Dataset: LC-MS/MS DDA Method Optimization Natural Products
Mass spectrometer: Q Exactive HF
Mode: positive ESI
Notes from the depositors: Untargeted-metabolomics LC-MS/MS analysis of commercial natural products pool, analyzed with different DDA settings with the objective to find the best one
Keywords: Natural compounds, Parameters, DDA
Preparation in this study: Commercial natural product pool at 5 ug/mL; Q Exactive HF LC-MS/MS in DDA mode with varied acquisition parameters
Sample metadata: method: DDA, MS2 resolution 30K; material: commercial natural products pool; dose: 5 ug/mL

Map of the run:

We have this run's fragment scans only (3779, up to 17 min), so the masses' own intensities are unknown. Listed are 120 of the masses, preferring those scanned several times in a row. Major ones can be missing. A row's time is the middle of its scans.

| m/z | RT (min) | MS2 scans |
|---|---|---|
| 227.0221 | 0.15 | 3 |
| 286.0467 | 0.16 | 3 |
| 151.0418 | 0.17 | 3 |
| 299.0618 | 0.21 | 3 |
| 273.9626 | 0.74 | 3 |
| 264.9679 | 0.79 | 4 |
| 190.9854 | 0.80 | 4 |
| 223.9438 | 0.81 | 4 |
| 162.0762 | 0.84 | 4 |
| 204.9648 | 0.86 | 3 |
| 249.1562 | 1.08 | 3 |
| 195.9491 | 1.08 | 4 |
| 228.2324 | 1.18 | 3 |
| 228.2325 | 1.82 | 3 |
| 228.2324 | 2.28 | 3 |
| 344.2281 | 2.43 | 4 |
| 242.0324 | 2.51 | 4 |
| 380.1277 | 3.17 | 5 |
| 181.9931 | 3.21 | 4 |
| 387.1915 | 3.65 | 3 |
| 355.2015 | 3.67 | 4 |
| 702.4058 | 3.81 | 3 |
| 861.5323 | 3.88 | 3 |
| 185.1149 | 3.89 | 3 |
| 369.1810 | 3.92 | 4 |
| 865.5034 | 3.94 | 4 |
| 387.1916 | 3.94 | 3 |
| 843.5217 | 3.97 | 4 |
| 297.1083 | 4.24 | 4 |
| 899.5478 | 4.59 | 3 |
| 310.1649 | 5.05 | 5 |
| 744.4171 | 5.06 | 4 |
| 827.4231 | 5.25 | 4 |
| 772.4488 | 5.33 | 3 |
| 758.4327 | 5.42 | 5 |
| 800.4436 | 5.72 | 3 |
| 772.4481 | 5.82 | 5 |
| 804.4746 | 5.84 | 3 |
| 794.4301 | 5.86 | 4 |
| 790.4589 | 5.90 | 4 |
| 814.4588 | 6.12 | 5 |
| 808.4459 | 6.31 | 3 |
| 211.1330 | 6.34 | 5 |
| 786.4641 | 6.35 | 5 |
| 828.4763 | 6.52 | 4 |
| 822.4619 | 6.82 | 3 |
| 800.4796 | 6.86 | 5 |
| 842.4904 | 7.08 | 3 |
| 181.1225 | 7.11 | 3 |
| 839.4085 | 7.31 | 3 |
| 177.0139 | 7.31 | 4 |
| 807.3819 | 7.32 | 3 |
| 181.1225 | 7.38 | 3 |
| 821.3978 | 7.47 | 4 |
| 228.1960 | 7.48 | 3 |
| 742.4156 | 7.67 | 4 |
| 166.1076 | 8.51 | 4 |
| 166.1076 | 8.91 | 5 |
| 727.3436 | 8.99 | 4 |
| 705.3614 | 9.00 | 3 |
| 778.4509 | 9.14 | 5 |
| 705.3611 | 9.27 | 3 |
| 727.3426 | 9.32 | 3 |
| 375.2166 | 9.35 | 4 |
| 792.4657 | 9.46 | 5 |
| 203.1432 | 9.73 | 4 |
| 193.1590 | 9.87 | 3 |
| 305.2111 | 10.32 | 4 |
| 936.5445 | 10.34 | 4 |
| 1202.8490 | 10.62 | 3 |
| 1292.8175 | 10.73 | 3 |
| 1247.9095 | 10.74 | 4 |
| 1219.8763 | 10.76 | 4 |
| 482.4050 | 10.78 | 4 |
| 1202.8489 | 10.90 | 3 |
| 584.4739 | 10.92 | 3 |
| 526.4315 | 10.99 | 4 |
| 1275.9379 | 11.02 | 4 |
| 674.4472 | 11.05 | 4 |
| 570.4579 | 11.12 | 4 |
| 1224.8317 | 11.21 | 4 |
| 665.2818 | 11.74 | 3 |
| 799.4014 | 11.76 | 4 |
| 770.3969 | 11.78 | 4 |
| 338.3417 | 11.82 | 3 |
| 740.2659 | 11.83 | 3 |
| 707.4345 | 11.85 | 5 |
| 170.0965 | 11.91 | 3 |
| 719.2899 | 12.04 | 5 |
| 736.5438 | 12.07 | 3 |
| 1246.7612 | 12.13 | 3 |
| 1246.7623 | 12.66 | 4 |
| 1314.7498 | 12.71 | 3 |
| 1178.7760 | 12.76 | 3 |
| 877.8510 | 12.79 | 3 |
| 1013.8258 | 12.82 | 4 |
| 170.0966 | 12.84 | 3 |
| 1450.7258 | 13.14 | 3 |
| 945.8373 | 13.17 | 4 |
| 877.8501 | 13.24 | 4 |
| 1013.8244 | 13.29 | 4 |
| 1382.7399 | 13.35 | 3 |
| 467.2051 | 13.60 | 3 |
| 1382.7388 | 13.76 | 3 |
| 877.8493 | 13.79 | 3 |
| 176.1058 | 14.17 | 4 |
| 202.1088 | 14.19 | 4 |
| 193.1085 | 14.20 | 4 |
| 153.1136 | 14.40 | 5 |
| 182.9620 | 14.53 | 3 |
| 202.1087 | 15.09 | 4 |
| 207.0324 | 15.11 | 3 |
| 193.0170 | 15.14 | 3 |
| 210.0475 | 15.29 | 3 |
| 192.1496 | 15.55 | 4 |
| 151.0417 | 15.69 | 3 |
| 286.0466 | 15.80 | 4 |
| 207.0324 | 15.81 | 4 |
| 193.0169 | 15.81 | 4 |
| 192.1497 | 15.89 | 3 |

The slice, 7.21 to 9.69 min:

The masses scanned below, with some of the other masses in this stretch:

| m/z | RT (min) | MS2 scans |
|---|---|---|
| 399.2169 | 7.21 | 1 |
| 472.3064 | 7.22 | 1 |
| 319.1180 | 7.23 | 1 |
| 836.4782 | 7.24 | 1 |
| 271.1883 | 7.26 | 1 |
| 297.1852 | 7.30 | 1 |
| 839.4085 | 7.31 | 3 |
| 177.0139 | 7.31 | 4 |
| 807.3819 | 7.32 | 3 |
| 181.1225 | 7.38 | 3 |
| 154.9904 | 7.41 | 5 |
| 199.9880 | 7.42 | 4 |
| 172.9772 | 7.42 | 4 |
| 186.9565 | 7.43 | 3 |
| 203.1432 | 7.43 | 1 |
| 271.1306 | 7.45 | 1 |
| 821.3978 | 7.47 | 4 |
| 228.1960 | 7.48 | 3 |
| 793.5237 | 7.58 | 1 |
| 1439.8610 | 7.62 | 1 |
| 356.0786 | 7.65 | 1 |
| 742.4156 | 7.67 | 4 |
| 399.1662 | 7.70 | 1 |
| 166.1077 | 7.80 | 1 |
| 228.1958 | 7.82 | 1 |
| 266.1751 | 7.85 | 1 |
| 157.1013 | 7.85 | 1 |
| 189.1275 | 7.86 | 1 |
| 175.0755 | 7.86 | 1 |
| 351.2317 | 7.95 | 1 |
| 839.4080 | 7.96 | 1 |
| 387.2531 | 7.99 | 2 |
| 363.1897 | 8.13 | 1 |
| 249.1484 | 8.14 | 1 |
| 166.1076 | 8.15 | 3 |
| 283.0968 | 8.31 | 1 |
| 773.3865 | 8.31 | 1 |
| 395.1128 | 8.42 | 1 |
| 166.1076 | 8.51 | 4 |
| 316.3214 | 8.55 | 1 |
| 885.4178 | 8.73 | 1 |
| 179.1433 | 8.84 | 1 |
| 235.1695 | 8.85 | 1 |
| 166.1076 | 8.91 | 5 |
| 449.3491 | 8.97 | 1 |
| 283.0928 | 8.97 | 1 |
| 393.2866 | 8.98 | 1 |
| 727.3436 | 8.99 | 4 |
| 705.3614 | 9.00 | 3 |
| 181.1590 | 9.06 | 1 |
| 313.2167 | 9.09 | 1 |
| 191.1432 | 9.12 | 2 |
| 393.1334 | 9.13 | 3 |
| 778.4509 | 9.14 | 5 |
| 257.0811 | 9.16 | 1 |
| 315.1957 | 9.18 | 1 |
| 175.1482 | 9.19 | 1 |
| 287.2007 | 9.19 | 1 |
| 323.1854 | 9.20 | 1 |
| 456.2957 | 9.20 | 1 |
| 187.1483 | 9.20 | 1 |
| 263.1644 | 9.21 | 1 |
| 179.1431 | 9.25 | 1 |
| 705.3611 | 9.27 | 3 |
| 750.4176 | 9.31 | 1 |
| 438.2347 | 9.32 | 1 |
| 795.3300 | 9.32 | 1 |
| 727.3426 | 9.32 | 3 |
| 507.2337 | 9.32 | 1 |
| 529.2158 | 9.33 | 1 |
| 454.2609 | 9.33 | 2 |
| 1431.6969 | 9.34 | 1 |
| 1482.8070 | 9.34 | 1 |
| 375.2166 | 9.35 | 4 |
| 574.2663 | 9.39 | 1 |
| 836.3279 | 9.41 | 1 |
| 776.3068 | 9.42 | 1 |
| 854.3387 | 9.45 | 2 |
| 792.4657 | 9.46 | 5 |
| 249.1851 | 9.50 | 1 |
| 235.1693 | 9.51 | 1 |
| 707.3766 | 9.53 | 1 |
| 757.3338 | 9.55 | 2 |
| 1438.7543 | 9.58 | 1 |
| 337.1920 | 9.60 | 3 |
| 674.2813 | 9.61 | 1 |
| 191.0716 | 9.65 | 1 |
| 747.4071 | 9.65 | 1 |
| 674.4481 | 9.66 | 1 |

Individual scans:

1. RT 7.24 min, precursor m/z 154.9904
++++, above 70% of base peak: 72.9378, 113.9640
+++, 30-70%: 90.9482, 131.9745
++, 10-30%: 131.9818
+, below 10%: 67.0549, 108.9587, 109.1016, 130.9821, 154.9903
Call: Reads as inorganic or metal-containing ion. (p = 0.80)

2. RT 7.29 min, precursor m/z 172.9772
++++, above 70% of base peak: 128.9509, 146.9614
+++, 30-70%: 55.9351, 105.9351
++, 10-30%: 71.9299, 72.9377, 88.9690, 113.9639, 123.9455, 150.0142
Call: Reads as inorganic or metal-containing ion. (p = 0.80)

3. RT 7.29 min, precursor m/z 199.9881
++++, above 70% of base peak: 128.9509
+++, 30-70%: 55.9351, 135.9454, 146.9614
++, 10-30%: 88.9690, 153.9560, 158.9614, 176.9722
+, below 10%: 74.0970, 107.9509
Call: Reads as inorganic or metal-containing ion. (p = 0.80)

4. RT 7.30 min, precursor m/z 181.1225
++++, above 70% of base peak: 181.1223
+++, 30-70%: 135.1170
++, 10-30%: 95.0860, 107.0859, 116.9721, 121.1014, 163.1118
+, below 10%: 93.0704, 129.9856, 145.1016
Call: Likely Dihydroactinidiolide, CC1(C)CCCC2(C)OC(=O)C=C12 (C11H16O2, [M+H]+). (p = 0.84).
Structure candidates for C11H16O2 [M+H]+, most likely first: Dihydroactinidiolide, CC1(C)CCCC2(C)OC(=O)C=C12 84% | other 16%
Fragment ions: 181.1223: precursor | 163.1118: C11H15O+ (loss of H2O) | 145.1016: C11H13+ (loss of 2 H2O) | 135.1170: C10H15+ (loss of CH2O2) | 121.1014: C9H13+ (loss of C2H4O2) | 107.0859: C8H11+ (loss of C3H6O2) | 95.0860: C7H11+ (loss of C4H6O2) | 93.0704: C7H9+ (loss of C4H8O2)

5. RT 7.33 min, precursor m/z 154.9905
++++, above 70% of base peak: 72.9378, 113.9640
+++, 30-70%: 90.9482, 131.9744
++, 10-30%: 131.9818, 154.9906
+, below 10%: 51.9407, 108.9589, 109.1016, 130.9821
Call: Reads as inorganic or metal-containing ion. (p = 0.80)

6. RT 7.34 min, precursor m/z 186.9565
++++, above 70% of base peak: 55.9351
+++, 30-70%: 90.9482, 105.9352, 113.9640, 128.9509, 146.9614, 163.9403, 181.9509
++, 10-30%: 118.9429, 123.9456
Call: Reads as inorganic or metal-containing ion. (p = 0.80)

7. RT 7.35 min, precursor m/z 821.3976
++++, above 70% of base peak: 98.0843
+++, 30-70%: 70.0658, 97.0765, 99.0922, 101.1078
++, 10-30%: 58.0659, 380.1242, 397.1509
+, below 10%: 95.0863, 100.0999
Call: Tentatively COC1C=COC2(C)Oc3c(C)c(O)c4c(c3C2=O)C(=O)C(C=NN2CCN(C)CC2)=C(NC(=O)C(C)=CC=CC(C)C(O)C(C)C(O)C(C)C(OC(C)=O)C1C)C4=O (C43H56N4O12, [M+H]+). (p = 0.63).
Structure candidates for C43H56N4O12 [M+H]+, most likely first: COC1C=COC2(C)Oc3c(C)c(O)c4c(c3C2=O)C(=O)C(C=NN2CCN(C)CC2)=C(NC(=O)C(C)=CC=CC(C)C(O)C(C)C(O)C(C)C(OC(C)=O)C1C)C4=O 63% | other 37%
Fragment ions: 380.1242: C20H18N3O5+ | 101.1078: C5H13N2+ | 99.0922: C5H11N2+ | 97.0765: C5H9N2+ | 95.0863: C7H11+ | 70.0658: C4H8N+ | 58.0659: C3H8N+

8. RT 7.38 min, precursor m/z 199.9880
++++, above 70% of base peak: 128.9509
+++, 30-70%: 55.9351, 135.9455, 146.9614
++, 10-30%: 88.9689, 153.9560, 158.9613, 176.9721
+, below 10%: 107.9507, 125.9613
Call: Reads as inorganic or metal-containing ion. (p = 0.80)

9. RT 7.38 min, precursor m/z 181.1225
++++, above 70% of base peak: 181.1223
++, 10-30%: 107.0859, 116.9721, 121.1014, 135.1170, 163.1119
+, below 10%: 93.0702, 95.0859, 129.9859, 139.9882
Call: Likely Dihydroactinidiolide, CC1(C)CCCC2(C)OC(=O)C=C12 (C11H16O2, [M+H]+). (p = 0.83).
Structure candidates for C11H16O2 [M+H]+, most likely first: Dihydroactinidiolide, CC1(C)CCCC2(C)OC(=O)C=C12 83% | other 17%
Fragment ions: 181.1223: precursor | 163.1119: C11H15O+ (loss of H2O) | 135.1170: C10H15+ (loss of CH2O2) | 121.1014: C9H13+ (loss of C2H4O2) | 107.0859: C8H11+ (loss of C3H6O2) | 95.0859: C7H11+ (loss of C4H6O2) | 93.0702: C7H9+ (loss of C4H8O2)

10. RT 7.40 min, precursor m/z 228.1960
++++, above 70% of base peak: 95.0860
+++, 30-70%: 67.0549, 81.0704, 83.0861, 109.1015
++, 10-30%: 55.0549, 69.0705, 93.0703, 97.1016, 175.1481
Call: Composition C13H26NO2+; not identified further. (p = 1.00).
Fragment ions: 175.1481: C13H19+ (loss of 2 H2O + NH3) | 109.1015: C8H13+ (loss of C5H13NO2) | 97.1016: C7H13+ (loss of C6H13NO2) | 95.0860: C7H11+ (loss of C6H15NO2) | 93.0703: C7H9+ | 83.0861: C6H11+ (loss of C7H15NO2) | 81.0704: C6H9+ (loss of C7H17NO2) | 69.0705: C5H9+ (loss of C8H17NO2) | 67.0549: C5H7+ (loss of C8H19NO2) | 55.0549: C4H7+ (loss of C9H19NO2)

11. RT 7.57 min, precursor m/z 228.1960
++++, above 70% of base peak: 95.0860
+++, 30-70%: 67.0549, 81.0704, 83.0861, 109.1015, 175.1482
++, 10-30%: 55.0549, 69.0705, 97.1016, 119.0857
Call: Composition C13H26NO2+; not identified further. (p = 1.00).
Fragment ions: 175.1482: C13H19+ (loss of 2 H2O + NH3) | 119.0857: C9H11+ | 109.1015: C8H13+ (loss of C5H13NO2) | 97.1016: C7H13+ (loss of C6H13NO2) | 95.0860: C7H11+ (loss of C6H15NO2) | 83.0861: C6H11+ (loss of C7H15NO2) | 81.0704: C6H9+ (loss of C7H17NO2) | 69.0705: C5H9+ (loss of C8H17NO2) | 67.0549: C5H7+ (loss of C8H19NO2) | 55.0549: C4H7+ (loss of C9H19NO2)

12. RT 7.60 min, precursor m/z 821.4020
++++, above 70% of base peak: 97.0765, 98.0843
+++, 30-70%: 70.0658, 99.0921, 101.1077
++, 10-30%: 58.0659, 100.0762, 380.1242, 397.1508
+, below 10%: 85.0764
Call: By mass alone: 101.1077 C5H13N2+, 100.0762 C5H10NO+, 99.0921 C5H11N2+, 97.0765 C5H9N2+, 85.0764 C4H9N2+, 70.0658 C4H8N+. Commonly read as 70.0658 (proline immonium), though other structures fit.

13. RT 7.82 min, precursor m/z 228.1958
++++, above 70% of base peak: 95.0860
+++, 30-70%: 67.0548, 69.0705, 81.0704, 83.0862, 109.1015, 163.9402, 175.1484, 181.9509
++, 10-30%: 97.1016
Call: Composition C13H26NO2+; not identified further. (p = 1.00).
Fragment ions: 175.1484: C13H19+ (loss of 2 H2O + NH3) | 109.1015: C8H13+ (loss of C5H13NO2) | 97.1016: C7H13+ (loss of C6H13NO2) | 95.0860: C7H11+ (loss of C6H15NO2) | 83.0862: C6H11+ (loss of C7H15NO2) | 81.0704: C6H9+ (loss of C7H17NO2) | 69.0705: C5H9+ (loss of C8H17NO2) | 67.0548: C5H7+ (loss of C8H19NO2)

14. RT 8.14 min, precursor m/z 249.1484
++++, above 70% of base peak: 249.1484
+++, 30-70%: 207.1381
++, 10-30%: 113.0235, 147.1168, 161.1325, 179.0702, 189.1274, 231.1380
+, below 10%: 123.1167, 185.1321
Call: Composition C15H21O3+; not identified further. (p = 1.00).
Fragment ions: 249.1484: precursor | 231.1380: C15H19O2+ (loss of H2O) | 207.1381: C13H19O2+ (loss of C2H2O) | 189.1274: C13H17O+ (loss of C2H4O2) | 185.1321: C14H17+ (loss of CH2O2 + H2O) | 179.0702: C10H11O3+ (loss of C5H10) | 161.1325: C12H17+ (loss of C3H4O3) | 147.1168: C11H15+ (loss of C4H6O3) | 123.1167: C9H15+ (loss of C6H6O3) | 113.0235: C5H5O3+ (loss of C10H16)

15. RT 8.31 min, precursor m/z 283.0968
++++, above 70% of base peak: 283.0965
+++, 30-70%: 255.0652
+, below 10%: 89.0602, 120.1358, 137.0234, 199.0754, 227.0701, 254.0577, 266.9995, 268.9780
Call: Composition C17H15O4+; not identified further. (p = 1.00).
Fragment ions: 283.0965: precursor | 255.0652: C15H11O4+ (loss of C2H4) | 254.0577: C15H10O4+• | 227.0701: C14H11O3+ (loss of C3H4O) | 199.0754: C13H11O2+ (loss of C4H4O2) | 137.0234: C7H5O3+ (loss of C10H10O)

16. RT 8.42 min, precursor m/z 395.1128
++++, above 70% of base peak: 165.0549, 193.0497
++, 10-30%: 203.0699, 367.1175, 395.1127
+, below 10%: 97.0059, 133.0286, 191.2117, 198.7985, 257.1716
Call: Best ion formula, uncertain: C22H19O7+. (p = 0.72).
Fragment ions: 395.1127: precursor | 367.1175: C21H19O6+ (loss of CO) | 203.0699: C12H11O3+ (loss of C10H8O4) | 193.0497: C10H9O4+ | 165.0549: C9H9O3+ | 133.0286: C8H5O2+

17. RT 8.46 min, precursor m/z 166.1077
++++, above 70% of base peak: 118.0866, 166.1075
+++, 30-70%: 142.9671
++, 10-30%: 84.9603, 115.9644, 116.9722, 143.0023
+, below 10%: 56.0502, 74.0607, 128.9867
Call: Composition C6H16NO4+; not identified further. (p = 0.93).
Structure candidates for C6H15NO4 [M+H]+, most likely first: 2-hydroxy-N,N-bis(2-hydroxyethyl)ethanamine oxide, [O-][N+](CCO)(CCO)CCO 48% | other 52%
Fragment ions: 166.1075: precursor | 118.0866: C5H12NO2+ (loss of CH4O2) | 74.0607: C3H8NO+ (loss of C3H8O3) | 56.0502: C3H6N+

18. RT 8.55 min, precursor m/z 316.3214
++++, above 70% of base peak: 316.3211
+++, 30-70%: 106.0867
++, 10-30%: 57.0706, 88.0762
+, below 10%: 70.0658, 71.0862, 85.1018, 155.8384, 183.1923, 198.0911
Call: Composition C19H42NO2+; not identified further. (p = 1.00).
Fragment ions: 316.3211: precursor | 85.1018: C6H13+ | 71.0862: C5H11+ | 57.0706: C4H9+

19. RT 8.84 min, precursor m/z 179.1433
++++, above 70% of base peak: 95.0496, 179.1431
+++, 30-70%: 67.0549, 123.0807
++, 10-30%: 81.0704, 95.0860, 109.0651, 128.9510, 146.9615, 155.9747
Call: Composition C12H19O+; not identified further. (p = 1.00).
Fragment ions: 179.1431: precursor | 123.0807: C8H11O+ (loss of C4H8) | 109.0651: C7H9O+ (loss of C5H10) | 95.0860: C7H11+ (loss of C5H8O) | 95.0496: C6H7O+ (loss of C6H12) | 81.0704: C6H9+ (loss of C6H10O) | 67.0549: C5H7+ (loss of C7H12O)

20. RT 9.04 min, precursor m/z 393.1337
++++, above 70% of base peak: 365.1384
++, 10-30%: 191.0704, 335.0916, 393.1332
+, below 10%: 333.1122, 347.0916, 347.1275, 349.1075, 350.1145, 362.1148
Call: Putatively Tephrosin (C23H22O7, [M+H-H2O]+): COc1cc2c(cc1OC)C1(O)C(=O)c3ccc4c(c3OC1CO2)C=CC(C)(C)O4 Alternative with the same formula: [IIN-based: Match] (C=C(C)C1Cc2c(ccc3c2OC2COc4cc(OC)c(OC)cc4C2(O)C3=O)O1).
Fragment ions: 393.1332: precursor | 365.1384: C22H21O5+ (loss of CO) | 349.1075: C21H17O5+ (loss of C2H4O) | 347.1275: C22H19O4+ (loss of CH2O2) | 347.0916: C21H15O5+ (loss of C2H6O) | 335.0916: C20H15O5+ (loss of C3H6O) | 333.1122: C21H17O4+ (loss of C2H4O2) | 191.0704: C11H11O3+

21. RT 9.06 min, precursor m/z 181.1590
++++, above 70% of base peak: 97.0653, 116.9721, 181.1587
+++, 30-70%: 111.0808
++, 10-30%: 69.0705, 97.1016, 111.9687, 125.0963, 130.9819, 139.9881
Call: Composition C12H21O+; not identified further. (p = 1.00).
Fragment ions: 181.1587: precursor | 125.0963: C8H13O+ (loss of C4H8) | 111.0808: C7H11O+ (loss of C5H10) | 97.1016: C7H13+ (loss of C5H8O) | 97.0653: C6H9O+ (loss of C6H12) | 69.0705: C5H9+ (loss of C7H12O)

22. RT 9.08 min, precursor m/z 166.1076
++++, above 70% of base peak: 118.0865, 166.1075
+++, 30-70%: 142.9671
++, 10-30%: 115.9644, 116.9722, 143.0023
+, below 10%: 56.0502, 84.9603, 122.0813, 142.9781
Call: Composition C6H16NO4+; not identified further. (p = 0.93).
Structure candidates for C6H15NO4 [M+H]+, most likely first: 2-hydroxy-N,N-bis(2-hydroxyethyl)ethanamine oxide, [O-][N+](CCO)(CCO)CCO 48% | other 52%
Fragment ions: 166.1075: precursor | 122.0813: C4H12NO3+ (loss of C2H4O) | 118.0865: C5H12NO2+ (loss of CH4O2) | 56.0502: C3H6N+

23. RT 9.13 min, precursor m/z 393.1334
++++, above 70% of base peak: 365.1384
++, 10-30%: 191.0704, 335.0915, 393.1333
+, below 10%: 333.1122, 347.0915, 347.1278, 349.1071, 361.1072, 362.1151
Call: Neutral formula C23H22O7 ([M+H-H2O]+); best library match Tephrosin, SMILES O1c2ccc3c(c2C=CC1(C)C)OC1COc2cc(OC)c(OC)cc2C1(O)C3=O. The spectrum does not separate it from Sarcolobine (COc1cc2c(cc1OC)C1(O)C(=O)c3ccc4c(c3OC1CO2)C1C(O4)C1(C)C).
Fragment ions: 393.1333: precursor | 365.1384: C22H21O5+ (loss of CO) | 361.1072: C22H17O5+ (loss of CH4O) | 349.1071: C21H17O5+ (loss of C2H4O) | 347.1278: C22H19O4+ (loss of CH2O2) | 347.0915: C21H15O5+ (loss of C2H6O) | 335.0915: C20H15O5+ (loss of C3H6O) | 333.1122: C21H17O4+ (loss of C2H4O2) | 191.0704: C11H11O3+

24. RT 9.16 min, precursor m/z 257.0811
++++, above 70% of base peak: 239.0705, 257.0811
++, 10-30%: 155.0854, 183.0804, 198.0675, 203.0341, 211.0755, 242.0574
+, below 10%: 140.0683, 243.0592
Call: Composition C15H13O4+; not identified further. (p = 1.00).
Fragment ions: 257.0811: precursor | 242.0574: C14H10O4+• | 239.0705: C15H11O3+ (loss of H2O) | 211.0755: C14H11O2+ (loss of CH2O2) | 203.0341: C11H7O4+ (loss of C4H6) | 198.0675: C13H10O2+• | 183.0804: C13H11O+ (loss of C2H2O3) | 155.0854: C12H11+ (loss of C3H2O4)

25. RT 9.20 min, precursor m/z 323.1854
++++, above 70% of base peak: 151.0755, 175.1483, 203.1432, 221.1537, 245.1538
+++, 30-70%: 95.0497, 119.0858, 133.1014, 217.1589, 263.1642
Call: Likely formula C18H26O5 ([M+H]+, ion C18H27O5+). (p = 0.89).
Structure candidates for C18H26O5 [M+H]+, most likely first: CC(=O)OC1C=C(C)C2(COC(=O)O2)C2(C)CCCC(C)(C)C12 9% | CC(=O)OC1C(=O)C2C(C)(C)CCCC2(C)C2CC(=O)OC12C (in silico) 8% | other 83%
Fragment ions: 263.1642: C16H23O3+ (loss of C2H4O2) | 245.1538: C16H21O2+ (loss of C2H6O3) | 221.1537: C14H21O2+ (loss of C4H6O3) | 217.1589: C15H21O+ (loss of C3H6O4) | 203.1432: C14H19O+ (loss of C4H8O4) | 175.1483: C13H19+ (loss of C5H8O5) | 151.0755: C9H11O2+ (loss of C9H16O3) | 133.1014: C10H13+ (loss of C8H14O5) | 119.0858: C9H11+ | 95.0497: C6H7O+

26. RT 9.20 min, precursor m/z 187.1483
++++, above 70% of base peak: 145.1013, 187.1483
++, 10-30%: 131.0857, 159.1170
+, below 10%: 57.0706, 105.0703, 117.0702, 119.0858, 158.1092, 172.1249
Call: Composition C14H19+; not identified further. (p = 1.00).
Fragment ions: 187.1483: precursor | 159.1170: C12H15+ (loss of C2H4) | 145.1013: C11H13+ (loss of C3H6) | 131.0857: C10H11+ (loss of C4H8) | 119.0858: C9H11+ (loss of C5H8) | 105.0703: C8H9+ (loss of C6H10) | 57.0706: C4H9+ (loss of C10H10)

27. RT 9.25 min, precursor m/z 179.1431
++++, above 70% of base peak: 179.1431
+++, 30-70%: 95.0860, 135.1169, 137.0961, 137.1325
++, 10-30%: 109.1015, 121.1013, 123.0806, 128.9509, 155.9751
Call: Likely formula C12H18O ([M+H]+, ion C12H19O+). (p = 0.72).
Fragment ions: 179.1431: precursor | 137.1325: C10H17+ (loss of C2H2O) | 137.0961: C9H13O+ (loss of C3H6) | 135.1169: C10H15+ (loss of C2H4O) | 123.0806: C8H11O+ (loss of C4H8) | 121.1013: C9H13+ (loss of C3H6O) | 109.1015: C8H13+ (loss of C4H6O) | 95.0860: C7H11+ (loss of C5H8O)

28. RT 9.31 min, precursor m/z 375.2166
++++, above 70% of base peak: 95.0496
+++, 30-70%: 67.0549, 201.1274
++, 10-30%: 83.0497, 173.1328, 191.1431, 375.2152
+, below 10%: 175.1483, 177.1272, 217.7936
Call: Composition C22H31O5+; not identified further. (p = 1.00).
Fragment ions: 375.2152: precursor | 201.1274: C14H17O+ (loss of C8H14O4) | 191.1431: C13H19O+ (loss of C9H12O4) | 177.1272: C12H17O+ (loss of C10H14O4) | 175.1483: C13H19+ | 173.1328: C13H17+ | 95.0496: C6H7O+ | 83.0497: C5H7O+ | 67.0549: C5H7+

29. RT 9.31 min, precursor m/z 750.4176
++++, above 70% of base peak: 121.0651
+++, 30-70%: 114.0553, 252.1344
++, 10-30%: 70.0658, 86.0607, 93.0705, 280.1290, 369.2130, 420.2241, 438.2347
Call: Best ion formula, uncertain: C39H56N7O8+. (p = 0.69).
Fragment ions: 438.2347: C20H32N5O6+ | 420.2241: C20H30N5O5+ | 369.2130: C17H29N4O5+ | 280.1290: C13H18N3O4+ | 252.1344: C12H18N3O3+ | 121.0651: C8H9O+ | 114.0553: C5H8NO2+ | 93.0705: C7H9+ | 86.0607: C4H8NO+ | 70.0658: C4H8N+

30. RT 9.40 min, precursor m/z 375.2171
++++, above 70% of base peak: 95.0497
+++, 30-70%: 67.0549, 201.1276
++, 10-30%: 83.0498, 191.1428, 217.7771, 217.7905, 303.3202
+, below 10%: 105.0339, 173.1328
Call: Composition C22H31O5+; not identified further. (p = 1.00). Class: Prenol lipids.
Fragment ions: 201.1276: C14H17O+ (loss of C8H14O4) | 191.1428: C13H19O+ (loss of C9H12O4) | 173.1328: C13H17+ | 105.0339: C7H5O+ | 95.0497: C6H7O+ | 83.0498: C5H7O+ | 67.0549: C5H7+

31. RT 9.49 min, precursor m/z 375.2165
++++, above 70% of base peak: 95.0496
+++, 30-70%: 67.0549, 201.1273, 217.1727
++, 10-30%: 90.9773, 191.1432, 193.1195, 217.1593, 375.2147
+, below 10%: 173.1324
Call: Composition C22H31O5+; not identified further. (p = 1.00).
Structure candidates, most likely first: Forskolin, C=CC1(C)CC(=O)C2(O)C(C)(O1)C(OC(C)=O)C(O)C1C(C)(C)CCC(O)C12C as [M+H-2H2O]+ 26% | Isoforskolin, C=CC1(C)CC(=O)C2(O)C(C)(O1)C(O)C(OC(C)=O)C1C(C)(C)CCC(O)C12C as [M+H-2H2O]+ 10% | C=CC1(C)CC(=O)C2(O)C(C)(O1)C(OC(C)=O)C=C1C(C)(C)CCC(O)C12C as [M+H-H2O]+ 10% | other 54%
Fragment ions: 375.2147: precursor | 217.1593: C15H21O+ (loss of C7H10O4) | 201.1273: C14H17O+ (loss of C8H14O4) | 191.1432: C13H19O+ (loss of C9H12O4) | 173.1324: C13H17+ | 95.0496: C6H7O+ | 67.0549: C5H7+

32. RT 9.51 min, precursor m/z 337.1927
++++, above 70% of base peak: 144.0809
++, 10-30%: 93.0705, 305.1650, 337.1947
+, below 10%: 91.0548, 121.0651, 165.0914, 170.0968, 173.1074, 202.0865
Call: Composition C21H25N2O2+; not identified further. (p = 1.00).
Fragment ions: 337.1947: precursor | 305.1650: C20H21N2O+ (loss of CH4O) | 173.1074: C11H13N2+ (loss of C10H12O2) | 170.0968: C12H12N+ (loss of C9H13NO2) | 165.0914: C10H13O2+ (loss of C11H12N2) | 144.0809: C10H10N+ (loss of C11H15NO2) | 93.0705: C7H9+

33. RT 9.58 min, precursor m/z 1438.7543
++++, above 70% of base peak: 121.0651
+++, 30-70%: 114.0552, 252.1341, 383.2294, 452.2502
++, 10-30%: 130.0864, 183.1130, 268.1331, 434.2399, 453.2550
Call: By mass alone: 130.0864 C6H12NO2+, 121.0651 C8H9O+, 114.0552 C5H8NO2+.

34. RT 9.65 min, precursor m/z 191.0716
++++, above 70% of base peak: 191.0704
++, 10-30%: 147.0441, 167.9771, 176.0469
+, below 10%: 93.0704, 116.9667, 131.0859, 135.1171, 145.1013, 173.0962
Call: By mass alone: 131.0859 C10H11+, 93.0704 C7H9+.

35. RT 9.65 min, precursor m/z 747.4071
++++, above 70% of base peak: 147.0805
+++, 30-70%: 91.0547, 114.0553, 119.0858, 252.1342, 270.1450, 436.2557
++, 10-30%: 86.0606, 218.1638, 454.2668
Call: Likely formula C40H54N6O8 ([M+H]+, ion C40H55N6O8+). (p = 0.77).
Fragment ions: 454.2668: C21H36N5O6+ | 436.2557: C21H34N5O5+ | 270.1450: C12H20N3O4+ | 252.1342: C12H18N3O3+ | 147.0805: C10H11O+ | 119.0858: C9H11+ | 114.0553: C5H8NO2+ | 91.0547: C7H7+ | 86.0606: C4H8NO+

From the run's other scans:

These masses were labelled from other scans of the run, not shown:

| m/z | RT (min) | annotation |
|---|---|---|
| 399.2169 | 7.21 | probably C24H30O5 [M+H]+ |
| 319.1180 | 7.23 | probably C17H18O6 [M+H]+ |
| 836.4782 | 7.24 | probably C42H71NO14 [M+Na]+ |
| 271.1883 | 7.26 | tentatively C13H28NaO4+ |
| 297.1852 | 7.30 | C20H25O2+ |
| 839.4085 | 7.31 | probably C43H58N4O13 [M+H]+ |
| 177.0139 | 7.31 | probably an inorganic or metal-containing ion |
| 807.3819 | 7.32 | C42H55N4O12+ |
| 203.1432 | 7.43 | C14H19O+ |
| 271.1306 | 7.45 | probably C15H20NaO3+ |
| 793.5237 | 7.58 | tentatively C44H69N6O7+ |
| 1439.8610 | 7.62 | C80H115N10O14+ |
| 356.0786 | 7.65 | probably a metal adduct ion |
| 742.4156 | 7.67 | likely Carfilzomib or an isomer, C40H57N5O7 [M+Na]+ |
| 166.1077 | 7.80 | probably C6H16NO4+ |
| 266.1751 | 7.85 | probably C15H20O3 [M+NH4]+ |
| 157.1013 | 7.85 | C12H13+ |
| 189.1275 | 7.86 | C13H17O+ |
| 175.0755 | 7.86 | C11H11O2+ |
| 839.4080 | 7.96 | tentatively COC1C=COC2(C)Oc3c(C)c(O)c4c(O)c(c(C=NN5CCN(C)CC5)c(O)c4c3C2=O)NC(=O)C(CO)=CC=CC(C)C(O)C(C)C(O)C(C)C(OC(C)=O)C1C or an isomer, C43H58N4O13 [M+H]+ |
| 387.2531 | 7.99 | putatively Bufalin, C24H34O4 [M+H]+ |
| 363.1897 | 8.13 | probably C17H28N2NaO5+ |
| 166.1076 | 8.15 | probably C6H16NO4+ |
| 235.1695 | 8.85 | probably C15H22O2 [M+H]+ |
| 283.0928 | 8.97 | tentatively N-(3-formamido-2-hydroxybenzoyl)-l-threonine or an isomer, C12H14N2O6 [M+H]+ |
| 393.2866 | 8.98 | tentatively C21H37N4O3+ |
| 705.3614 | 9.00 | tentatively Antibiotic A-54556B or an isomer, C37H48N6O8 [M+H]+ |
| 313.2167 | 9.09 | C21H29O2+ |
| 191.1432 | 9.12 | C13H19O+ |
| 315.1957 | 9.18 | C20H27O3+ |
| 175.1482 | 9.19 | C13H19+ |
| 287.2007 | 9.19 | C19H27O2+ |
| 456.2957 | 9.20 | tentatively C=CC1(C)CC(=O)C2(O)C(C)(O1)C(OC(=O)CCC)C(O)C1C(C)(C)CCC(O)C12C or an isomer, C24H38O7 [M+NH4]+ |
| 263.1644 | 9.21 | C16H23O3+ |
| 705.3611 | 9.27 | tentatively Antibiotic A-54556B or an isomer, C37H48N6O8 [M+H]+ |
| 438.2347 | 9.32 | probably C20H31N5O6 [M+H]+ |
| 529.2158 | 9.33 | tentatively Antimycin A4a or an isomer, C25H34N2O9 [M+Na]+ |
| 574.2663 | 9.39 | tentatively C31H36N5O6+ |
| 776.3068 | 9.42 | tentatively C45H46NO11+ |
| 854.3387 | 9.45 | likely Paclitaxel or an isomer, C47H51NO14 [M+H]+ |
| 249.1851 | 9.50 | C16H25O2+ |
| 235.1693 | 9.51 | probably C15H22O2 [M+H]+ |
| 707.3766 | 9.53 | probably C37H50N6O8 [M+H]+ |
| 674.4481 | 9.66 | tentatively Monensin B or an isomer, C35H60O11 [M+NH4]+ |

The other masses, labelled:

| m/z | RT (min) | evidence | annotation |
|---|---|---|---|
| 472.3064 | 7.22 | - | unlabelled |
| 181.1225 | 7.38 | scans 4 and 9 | likely Dihydroactinidiolide, C11H16O2 [M+H]+ |
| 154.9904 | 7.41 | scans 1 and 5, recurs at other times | probably an inorganic or metal-containing ion (perhaps background, or a peak's tail) |
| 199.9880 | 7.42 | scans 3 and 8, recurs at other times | probably an inorganic or metal-containing ion (perhaps background, or a peak's tail) |
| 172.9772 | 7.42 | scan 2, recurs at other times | probably an inorganic or metal-containing ion (perhaps background, or a peak's tail) |
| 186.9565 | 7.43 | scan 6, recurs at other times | probably an inorganic or metal-containing ion (perhaps background, or a peak's tail) |
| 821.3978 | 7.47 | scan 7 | tentatively COC1C=COC2(C)Oc3c(C)c(O)c4c(c3C2=O)C(=O)C(C=NN2CCN(C)CC2)=C(NC(=O)C(C)=CC=CC(C)C(O)C(C)C(O)C(C)C(OC(C)=O)C1C)C4=O, C43H56N4O12 [M+H]+ |
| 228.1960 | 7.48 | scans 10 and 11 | C13H26NO2+ |
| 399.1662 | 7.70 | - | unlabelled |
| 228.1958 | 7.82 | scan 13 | C13H26NO2+ |
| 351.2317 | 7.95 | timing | probably [M+H-2H2O]+ of the molecule that gives 387.2531 (putatively Bufalin) |
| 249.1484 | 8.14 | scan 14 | C15H21O3+ |
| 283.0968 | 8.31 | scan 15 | C17H15O4+ |
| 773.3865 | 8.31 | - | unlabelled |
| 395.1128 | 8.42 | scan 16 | tentatively C22H19O7+ |
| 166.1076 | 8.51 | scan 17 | C6H16NO4+ |
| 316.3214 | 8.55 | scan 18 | C19H42NO2+ |
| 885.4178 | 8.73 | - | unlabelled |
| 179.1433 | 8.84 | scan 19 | C12H19O+ |
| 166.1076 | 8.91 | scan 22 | C6H16NO4+ |
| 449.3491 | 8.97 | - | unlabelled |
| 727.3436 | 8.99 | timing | probably [M+Na]+ of the molecule that gives 705.3614 (tentatively Antibiotic A-54556B or an isomer) |
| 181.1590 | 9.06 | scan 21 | C12H21O+ |
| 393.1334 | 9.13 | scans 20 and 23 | putatively Tephrosin or an isomer, C23H22O7 [M+H-H2O]+ |
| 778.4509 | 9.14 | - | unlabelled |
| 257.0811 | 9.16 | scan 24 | C15H13O4+ |
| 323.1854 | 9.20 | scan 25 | probably C18H26O5 [M+H]+ |
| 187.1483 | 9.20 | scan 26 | C14H19+ |
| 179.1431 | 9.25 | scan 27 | probably C12H18O [M+H]+ |
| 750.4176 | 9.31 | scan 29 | tentatively C39H56N7O8+ |
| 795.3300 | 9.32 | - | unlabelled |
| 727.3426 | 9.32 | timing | probably [M+Na]+ of the molecule that gives 705.3611 (tentatively Antibiotic A-54556B or an isomer) |
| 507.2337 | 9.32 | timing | probably [M+H]+ of the molecule that gives 529.2158 (tentatively Antimycin A4a or an isomer) |
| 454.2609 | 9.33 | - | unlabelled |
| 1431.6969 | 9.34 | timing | probably [2M+Na]+ of the molecule that gives 705.3611 (tentatively Antibiotic A-54556B or an isomer) |
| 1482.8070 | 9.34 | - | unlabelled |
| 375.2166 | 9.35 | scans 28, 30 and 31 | C22H31O5+ |
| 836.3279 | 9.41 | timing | probably [M+H-H2O]+ of the molecule that gives 854.3387 (likely Paclitaxel or an isomer) |
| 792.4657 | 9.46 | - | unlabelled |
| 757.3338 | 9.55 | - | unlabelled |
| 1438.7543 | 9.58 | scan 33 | unlabelled |
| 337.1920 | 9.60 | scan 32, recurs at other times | C21H25N2O2+ (perhaps background, or a peak's tail) |
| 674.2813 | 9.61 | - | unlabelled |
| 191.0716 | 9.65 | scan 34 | unlabelled |
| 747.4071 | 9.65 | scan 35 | probably C40H54N6O8 [M+H]+ |

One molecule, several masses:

- At 7.99 min, 2 masses probably come from one molecule, putatively Bufalin (C24H34O4): 387.2531 [M+H]+ and 351.2317 [M+H-2H2O]+.
- At 9.00 min, 2 masses probably come from one molecule, tentatively Antibiotic A-54556B or an isomer (C37H48N6O8): 705.3614 [M+H]+ and 727.3436 [M+Na]+.
- At 9.27 min, 3 masses probably come from one molecule, tentatively Antibiotic A-54556B or an isomer (C37H48N6O8): 705.3611 [M+H]+, 727.3426 [M+Na]+ and 1431.6969 [2M+Na]+.
- At 9.33 min, 2 masses probably come from one molecule, tentatively Antimycin A4a or an isomer (C25H34N2O9): 529.2158 [M+Na]+ and 507.2337 [M+H]+.
- At 9.45 min, 2 masses probably come from one molecule, likely Paclitaxel or an isomer (C47H51NO14): 854.3387 [M+H]+ and 836.3279 [M+H-H2O]+.